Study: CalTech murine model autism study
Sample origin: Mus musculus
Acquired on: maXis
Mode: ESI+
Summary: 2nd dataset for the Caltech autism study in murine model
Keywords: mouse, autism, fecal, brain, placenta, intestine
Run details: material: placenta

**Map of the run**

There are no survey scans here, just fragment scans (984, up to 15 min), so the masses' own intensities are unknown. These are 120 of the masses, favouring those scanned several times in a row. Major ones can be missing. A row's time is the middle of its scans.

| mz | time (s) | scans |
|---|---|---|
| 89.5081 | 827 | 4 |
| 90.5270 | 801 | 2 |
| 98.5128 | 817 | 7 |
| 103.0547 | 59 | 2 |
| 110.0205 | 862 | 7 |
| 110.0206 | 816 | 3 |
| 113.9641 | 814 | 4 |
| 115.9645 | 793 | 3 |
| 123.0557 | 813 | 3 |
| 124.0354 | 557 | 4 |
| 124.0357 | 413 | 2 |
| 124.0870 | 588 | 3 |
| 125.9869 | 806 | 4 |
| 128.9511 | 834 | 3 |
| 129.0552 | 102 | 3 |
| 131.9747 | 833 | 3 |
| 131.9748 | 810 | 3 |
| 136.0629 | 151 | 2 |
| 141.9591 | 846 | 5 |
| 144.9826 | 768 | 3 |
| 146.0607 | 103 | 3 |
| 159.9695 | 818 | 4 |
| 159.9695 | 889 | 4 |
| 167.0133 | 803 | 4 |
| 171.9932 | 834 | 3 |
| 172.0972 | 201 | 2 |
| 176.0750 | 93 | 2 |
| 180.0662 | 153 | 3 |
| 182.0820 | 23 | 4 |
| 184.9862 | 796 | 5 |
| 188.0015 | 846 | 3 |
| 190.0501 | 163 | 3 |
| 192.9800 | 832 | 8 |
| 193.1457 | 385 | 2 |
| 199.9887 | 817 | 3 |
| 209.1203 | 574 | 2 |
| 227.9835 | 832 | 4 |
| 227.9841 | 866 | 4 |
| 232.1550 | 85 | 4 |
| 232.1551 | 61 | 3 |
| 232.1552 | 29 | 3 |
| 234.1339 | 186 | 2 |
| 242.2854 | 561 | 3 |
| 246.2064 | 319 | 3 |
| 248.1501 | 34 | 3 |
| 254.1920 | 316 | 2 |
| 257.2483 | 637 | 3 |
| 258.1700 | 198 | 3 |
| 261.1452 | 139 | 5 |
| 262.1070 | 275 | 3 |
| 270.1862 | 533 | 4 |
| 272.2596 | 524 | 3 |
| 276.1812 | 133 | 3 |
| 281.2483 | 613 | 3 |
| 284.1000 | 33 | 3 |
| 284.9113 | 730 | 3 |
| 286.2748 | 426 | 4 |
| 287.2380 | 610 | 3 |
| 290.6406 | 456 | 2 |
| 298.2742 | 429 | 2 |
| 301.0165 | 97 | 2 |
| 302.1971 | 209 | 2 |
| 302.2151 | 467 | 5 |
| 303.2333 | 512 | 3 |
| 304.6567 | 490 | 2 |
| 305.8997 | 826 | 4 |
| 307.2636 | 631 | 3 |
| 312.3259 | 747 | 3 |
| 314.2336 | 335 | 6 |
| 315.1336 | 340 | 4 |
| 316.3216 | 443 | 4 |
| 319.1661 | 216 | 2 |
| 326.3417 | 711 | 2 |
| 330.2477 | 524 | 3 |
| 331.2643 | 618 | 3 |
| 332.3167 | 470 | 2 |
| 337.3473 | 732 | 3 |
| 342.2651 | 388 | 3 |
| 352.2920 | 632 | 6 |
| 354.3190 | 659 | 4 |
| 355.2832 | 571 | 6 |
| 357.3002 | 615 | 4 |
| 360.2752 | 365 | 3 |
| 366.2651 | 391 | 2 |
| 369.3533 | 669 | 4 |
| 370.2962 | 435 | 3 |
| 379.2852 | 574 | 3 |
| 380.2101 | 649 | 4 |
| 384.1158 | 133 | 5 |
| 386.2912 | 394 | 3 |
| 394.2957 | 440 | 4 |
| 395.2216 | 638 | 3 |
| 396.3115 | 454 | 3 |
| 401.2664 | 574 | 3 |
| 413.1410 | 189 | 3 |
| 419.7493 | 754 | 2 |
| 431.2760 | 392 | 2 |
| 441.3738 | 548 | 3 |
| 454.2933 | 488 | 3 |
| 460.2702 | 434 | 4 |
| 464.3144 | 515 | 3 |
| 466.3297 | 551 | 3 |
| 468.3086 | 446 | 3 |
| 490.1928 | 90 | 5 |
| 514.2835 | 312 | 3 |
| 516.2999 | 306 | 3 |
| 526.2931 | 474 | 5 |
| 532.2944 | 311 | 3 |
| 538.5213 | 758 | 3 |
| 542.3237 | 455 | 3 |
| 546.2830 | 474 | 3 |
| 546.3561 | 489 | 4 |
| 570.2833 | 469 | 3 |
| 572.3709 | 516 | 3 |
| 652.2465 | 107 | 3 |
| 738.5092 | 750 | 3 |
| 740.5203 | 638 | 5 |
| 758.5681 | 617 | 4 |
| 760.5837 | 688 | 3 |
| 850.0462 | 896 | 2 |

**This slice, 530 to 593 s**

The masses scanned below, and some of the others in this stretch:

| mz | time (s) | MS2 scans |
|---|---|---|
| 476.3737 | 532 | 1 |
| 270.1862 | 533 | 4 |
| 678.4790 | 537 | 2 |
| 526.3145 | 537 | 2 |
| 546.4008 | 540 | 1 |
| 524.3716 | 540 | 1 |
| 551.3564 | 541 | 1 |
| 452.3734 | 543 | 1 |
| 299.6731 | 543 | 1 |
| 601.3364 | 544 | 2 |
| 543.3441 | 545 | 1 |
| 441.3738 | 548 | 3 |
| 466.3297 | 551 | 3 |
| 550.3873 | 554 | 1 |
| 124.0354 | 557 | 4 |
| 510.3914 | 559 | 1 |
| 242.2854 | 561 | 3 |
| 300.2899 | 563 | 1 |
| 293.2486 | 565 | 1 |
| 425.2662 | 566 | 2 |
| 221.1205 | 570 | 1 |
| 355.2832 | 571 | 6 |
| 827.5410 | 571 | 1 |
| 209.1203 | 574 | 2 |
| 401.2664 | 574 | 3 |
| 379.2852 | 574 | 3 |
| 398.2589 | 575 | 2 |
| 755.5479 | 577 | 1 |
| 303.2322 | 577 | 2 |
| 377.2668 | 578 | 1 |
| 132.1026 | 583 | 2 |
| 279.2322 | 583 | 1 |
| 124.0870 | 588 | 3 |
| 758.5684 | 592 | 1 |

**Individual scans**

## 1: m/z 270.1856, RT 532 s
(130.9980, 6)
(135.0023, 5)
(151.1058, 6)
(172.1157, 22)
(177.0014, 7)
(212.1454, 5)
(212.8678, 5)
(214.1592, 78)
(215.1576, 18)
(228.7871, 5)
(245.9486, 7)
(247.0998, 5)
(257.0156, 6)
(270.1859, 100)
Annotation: Composition C18H24NO+; not identified further.
Peaks:
270.1859 C18H24NO+ precursor
214.1592 C15H20N+
212.1454 C15H18N+

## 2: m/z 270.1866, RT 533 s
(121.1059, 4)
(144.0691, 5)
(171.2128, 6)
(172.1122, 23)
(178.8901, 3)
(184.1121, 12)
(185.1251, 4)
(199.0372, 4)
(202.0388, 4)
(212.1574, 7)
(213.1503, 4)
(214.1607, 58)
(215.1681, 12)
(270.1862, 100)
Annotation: Tentative composition C18H24NO+.
Peaks:
270.1862 C18H24NO+ precursor
215.1681 C15H21N+•
214.1607 C15H20N+
212.1574 C16H20+•
184.1121 C13H14N+
172.1122 C12H14N+

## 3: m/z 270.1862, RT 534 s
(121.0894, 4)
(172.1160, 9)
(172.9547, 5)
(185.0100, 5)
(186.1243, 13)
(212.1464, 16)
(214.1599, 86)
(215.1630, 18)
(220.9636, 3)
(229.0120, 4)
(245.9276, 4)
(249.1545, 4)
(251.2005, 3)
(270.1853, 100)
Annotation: C18H24NO+; most likely C18H23NO as [M+H]+. No structure assigned. This scan alone may not settle the call.
Peaks:
270.1853 C18H24NO+ precursor
214.1599 C15H20N+

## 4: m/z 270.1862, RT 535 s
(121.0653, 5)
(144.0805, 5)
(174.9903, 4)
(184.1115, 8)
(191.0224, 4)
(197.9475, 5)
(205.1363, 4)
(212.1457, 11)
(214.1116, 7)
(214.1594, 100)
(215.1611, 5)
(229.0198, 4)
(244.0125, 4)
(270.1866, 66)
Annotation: C18H24NO+; most likely C18H23NO as [M+H]+. No structure assigned. This scan alone may not settle the call.
Peaks:
270.1866 C18H24NO+ precursor
214.1594 C15H20N+
144.0805 C10H10N+
121.0653 C8H9O+

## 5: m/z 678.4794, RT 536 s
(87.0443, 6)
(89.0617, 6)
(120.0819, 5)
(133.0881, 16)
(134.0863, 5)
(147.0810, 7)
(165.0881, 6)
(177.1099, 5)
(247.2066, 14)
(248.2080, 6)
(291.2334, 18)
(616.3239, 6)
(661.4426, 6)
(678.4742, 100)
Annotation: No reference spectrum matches. Formula: undetermined. By mass alone: 120.0819 C8H10N+, 87.0443 C4H7O2+. Commonly read as 120.0819 (phenylalanine immonium), though other structures fit.

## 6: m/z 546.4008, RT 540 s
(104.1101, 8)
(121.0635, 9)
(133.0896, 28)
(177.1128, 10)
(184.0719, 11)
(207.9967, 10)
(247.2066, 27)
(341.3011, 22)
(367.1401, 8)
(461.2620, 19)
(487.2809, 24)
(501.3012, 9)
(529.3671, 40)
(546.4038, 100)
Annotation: Tentative composition C29H56NO8+.

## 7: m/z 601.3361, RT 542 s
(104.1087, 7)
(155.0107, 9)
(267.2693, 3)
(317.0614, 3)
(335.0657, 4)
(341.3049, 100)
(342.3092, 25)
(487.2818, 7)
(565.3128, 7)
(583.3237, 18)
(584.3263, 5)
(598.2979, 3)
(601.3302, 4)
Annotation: [M+H]+ of LPI 18:0, C27H53O12P.
Peaks:
601.3302 C27H54O12P+ precursor
583.3237 C27H52O11P+
565.3128 C27H50O10P+
487.2818 C25H44O7P+
341.3049 C21H41O3+
155.0107 C3H8O5P+

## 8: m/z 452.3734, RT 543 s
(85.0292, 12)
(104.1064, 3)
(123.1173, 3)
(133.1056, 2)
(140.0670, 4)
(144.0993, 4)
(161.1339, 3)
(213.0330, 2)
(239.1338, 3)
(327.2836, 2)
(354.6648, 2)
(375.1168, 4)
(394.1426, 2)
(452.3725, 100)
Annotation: Tentative composition C27H50NO4+.

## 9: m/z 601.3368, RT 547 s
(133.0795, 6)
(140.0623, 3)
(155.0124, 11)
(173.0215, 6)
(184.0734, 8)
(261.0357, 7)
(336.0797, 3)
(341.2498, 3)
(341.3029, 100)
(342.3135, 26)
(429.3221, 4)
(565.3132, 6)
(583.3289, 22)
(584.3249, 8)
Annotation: Composition C27H54O12P+; not identified further.

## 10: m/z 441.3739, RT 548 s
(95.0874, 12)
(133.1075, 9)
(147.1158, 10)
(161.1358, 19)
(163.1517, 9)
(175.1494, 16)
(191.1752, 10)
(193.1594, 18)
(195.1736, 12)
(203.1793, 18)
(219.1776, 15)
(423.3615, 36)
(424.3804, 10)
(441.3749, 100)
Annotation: Tentative composition C30H49O2+.

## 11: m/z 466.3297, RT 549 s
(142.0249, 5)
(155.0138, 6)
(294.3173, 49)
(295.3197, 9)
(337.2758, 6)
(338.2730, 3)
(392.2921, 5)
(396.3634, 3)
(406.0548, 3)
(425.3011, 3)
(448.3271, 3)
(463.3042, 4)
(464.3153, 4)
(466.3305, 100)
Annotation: C23H49NO6P+; most likely C23H48NO6P as [M+H]+. No structure assigned. Likely class: Glycerophospholipids.
Peaks:
466.3305 C23H49NO6P+ precursor
392.2921 C20H43NO4P+
337.2758 C21H37O3+
294.3173 C20H40N+

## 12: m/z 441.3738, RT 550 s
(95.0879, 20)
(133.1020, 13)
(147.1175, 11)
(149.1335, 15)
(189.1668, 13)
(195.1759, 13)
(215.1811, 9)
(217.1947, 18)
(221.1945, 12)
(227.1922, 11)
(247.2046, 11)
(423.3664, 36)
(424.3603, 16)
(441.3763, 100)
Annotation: Tentative composition C30H49O2+.

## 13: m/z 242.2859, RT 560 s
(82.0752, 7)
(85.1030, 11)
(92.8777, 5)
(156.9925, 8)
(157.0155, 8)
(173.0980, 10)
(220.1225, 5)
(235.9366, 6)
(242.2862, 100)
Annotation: Tentative composition C16H36N+. This scan alone may not settle the call.

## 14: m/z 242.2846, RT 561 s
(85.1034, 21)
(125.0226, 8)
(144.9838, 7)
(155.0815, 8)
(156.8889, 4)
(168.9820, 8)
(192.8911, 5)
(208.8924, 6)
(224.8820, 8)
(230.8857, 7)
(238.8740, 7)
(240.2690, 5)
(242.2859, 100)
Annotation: Composition C16H36N+; not identified further.

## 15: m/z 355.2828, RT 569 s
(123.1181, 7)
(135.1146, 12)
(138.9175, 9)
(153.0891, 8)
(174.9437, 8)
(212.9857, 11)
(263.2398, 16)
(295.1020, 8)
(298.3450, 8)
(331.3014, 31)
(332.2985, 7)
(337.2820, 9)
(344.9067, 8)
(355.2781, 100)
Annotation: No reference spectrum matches. Formula: undetermined. By mass alone: 123.1181 C9H15+.

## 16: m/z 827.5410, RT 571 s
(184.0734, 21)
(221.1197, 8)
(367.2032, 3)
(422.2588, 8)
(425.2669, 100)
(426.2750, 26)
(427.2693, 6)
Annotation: Composition C50H76NaO8+; not identified further.
Peaks:
426.2750 C25H39NaO4+•
425.2669 C25H38NaO4+

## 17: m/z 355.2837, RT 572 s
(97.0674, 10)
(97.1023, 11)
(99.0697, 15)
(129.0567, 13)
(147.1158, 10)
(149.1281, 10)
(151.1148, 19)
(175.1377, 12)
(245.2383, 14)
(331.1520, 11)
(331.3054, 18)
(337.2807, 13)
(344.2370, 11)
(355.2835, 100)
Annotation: Tentative composition C21H39O4+. This scan alone may not settle the call.

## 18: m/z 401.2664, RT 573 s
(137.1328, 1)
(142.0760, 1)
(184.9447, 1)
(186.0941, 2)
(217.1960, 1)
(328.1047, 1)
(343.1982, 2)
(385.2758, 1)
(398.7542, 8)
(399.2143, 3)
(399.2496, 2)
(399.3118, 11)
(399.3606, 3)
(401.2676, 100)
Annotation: Tentative composition C23H38NaO4+. Another ion of the same compound would help confirm this.

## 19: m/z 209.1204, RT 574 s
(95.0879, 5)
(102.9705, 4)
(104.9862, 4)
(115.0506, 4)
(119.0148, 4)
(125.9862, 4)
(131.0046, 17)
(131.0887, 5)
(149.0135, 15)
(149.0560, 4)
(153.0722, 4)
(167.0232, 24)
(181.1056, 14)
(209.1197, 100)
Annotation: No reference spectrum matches. Formula: undetermined.

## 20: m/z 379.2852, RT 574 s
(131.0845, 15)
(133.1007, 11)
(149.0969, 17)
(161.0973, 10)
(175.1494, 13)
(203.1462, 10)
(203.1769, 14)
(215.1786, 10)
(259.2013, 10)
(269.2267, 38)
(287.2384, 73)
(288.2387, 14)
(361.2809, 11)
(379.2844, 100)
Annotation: A weak lead: MG 20:4, C23H38O4, [M+H]+. This scan alone may not settle the call.
Peaks:
379.2844 C23H39O4+ precursor
287.2384 C20H31O+
269.2267 C20H29+
175.1494 C13H19+
161.0973 C11H13O+
149.0969 C10H13O+
133.1007 C10H13+

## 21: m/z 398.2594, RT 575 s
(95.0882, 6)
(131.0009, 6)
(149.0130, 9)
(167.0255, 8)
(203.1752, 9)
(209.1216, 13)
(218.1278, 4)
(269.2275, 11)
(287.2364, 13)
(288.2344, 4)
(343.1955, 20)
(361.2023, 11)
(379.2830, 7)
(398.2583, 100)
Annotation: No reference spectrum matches. Formula: undetermined.

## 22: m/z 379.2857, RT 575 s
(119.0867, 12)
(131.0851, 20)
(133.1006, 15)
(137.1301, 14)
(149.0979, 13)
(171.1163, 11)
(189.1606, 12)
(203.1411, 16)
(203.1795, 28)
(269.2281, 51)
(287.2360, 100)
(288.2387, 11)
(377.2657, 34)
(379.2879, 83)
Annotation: Composition C23H39O4+; not identified further. This scan alone may not settle the call.

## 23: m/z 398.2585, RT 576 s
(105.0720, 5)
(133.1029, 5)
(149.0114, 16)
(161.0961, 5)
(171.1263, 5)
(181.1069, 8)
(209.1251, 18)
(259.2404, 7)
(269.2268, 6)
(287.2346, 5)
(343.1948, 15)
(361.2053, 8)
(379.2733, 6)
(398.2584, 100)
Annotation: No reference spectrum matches. Formula: undetermined.

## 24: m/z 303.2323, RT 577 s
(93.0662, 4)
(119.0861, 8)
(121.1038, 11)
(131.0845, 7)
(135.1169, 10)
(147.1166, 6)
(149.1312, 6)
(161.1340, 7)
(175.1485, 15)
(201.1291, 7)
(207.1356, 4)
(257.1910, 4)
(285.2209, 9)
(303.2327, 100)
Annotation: Composition C20H31O2+; not identified further.

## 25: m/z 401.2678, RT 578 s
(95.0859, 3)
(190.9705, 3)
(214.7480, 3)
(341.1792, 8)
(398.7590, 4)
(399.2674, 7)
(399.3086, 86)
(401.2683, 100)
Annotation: Comes out with scan 20, and the two masses fit one molecule, C23H38O4, as [M+H]+ there and [M+Na]+ here. The ion is then C23H38NaO4+.

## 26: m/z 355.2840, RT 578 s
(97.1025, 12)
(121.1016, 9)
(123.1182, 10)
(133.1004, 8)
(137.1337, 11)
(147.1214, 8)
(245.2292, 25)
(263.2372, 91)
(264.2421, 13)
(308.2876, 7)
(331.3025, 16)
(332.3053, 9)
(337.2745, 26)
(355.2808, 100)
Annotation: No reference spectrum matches. Formula candidates: C21H39O4+, score 0.92. The first would be C21H38O4 as [M+H]+. Under C21H39O4+: assigned ions: 337.2745 C21H37O3+, 263.2372 C18H31O+, 137.1337 C10H17+, 123.1182 C9H15+, 121.1016 C9H13+, 97.1025 C7H13+. Precursor loses H2O to 337.2745.

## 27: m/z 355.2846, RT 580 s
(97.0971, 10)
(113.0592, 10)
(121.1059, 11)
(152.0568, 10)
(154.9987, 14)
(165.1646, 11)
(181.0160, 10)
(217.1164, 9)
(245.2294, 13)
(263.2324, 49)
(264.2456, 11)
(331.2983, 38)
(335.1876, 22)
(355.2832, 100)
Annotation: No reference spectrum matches. Formula: undetermined. By mass alone: 165.1646 C12H21+.

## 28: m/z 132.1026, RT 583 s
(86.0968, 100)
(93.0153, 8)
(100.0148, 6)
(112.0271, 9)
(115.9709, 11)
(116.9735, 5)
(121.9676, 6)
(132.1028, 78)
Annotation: [M+H]+ of C6H13NO2; a weak lead is Leucine, CC(C)CC(N)C(=O)O or something close to it. Likely class: Carboxylic acids and derivatives. This scan alone may not settle the call.
Peaks:
132.1028 C6H14NO2+ precursor
86.0968 C5H12N+

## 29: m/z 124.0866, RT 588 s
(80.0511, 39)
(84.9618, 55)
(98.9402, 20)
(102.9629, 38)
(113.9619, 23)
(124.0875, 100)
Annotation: Tentative composition C6H10N3+. This scan alone may not settle the call.

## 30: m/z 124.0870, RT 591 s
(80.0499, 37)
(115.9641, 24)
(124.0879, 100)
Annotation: C6H10N3+; most likely C6H9N3 as [M+H]+. No structure assigned.
Peaks:
124.0879 C6H10N3+ precursor
80.0499 C5H6N+
Structure candidates for C6H9N3 [M+H]+, most likely first:
benzene-1,3,5-triamine, Nc1cc(N)cc(N)c1: 0.14
benzene-1,2,4-triamine, Nc1ccc(N)c(N)c1: 0.06
benzene-1,2,3-triamine, Nc1cccc(N)c1N: 0.04
not listed: 0.76

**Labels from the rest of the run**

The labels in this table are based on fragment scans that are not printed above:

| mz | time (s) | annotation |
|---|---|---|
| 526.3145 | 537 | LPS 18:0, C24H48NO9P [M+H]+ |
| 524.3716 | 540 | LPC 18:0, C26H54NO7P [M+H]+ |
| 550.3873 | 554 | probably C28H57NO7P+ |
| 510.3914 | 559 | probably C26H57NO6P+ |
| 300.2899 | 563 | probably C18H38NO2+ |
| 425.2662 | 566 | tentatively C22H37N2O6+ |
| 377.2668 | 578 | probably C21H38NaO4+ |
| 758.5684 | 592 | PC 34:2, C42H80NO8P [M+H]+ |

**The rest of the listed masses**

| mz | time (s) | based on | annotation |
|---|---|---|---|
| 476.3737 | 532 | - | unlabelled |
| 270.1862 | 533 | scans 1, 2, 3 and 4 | probably C18H23NO [M+H]+ |
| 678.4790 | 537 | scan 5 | unlabelled |
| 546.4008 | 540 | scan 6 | tentatively C29H56NO8+ |
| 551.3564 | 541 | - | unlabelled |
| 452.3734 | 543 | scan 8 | tentatively C27H50NO4+ |
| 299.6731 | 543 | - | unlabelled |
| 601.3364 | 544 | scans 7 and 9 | LPI 18:0, C27H53O12P [M+H]+ |
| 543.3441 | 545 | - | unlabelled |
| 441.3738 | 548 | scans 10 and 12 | tentatively C30H49O2+ |
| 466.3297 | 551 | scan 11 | probably C23H48NO6P [M+H]+ |
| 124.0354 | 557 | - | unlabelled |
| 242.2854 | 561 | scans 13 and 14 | tentatively C16H36N+ |
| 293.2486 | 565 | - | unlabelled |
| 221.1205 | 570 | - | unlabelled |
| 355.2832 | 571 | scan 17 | tentatively C21H39O4+ |
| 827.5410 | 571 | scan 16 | C50H76NaO8+ |
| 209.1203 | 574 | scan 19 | unlabelled |
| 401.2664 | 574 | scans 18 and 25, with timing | probably [M+Na]+ of the molecule that gives 379.2852 (tentatively MG 20:4) |
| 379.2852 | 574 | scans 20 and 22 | tentatively MG 20:4, C23H38O4 [M+H]+ |
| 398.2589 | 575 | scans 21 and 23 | unlabelled |
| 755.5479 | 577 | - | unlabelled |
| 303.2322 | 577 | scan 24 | probably C20H31O2+ |
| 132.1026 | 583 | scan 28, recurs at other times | tentatively Leucine or an isomer, C6H13NO2 [M+H]+ (perhaps background, or a peak's tail) |
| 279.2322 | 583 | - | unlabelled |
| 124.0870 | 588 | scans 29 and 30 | probably C6H9N3 [M+H]+ |

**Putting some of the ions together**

- At 574 s, 2 masses probably come from one molecule, tentatively MG 20:4 (C23H38O4): 379.2852 [M+H]+ and 401.2664 [M+Na]+.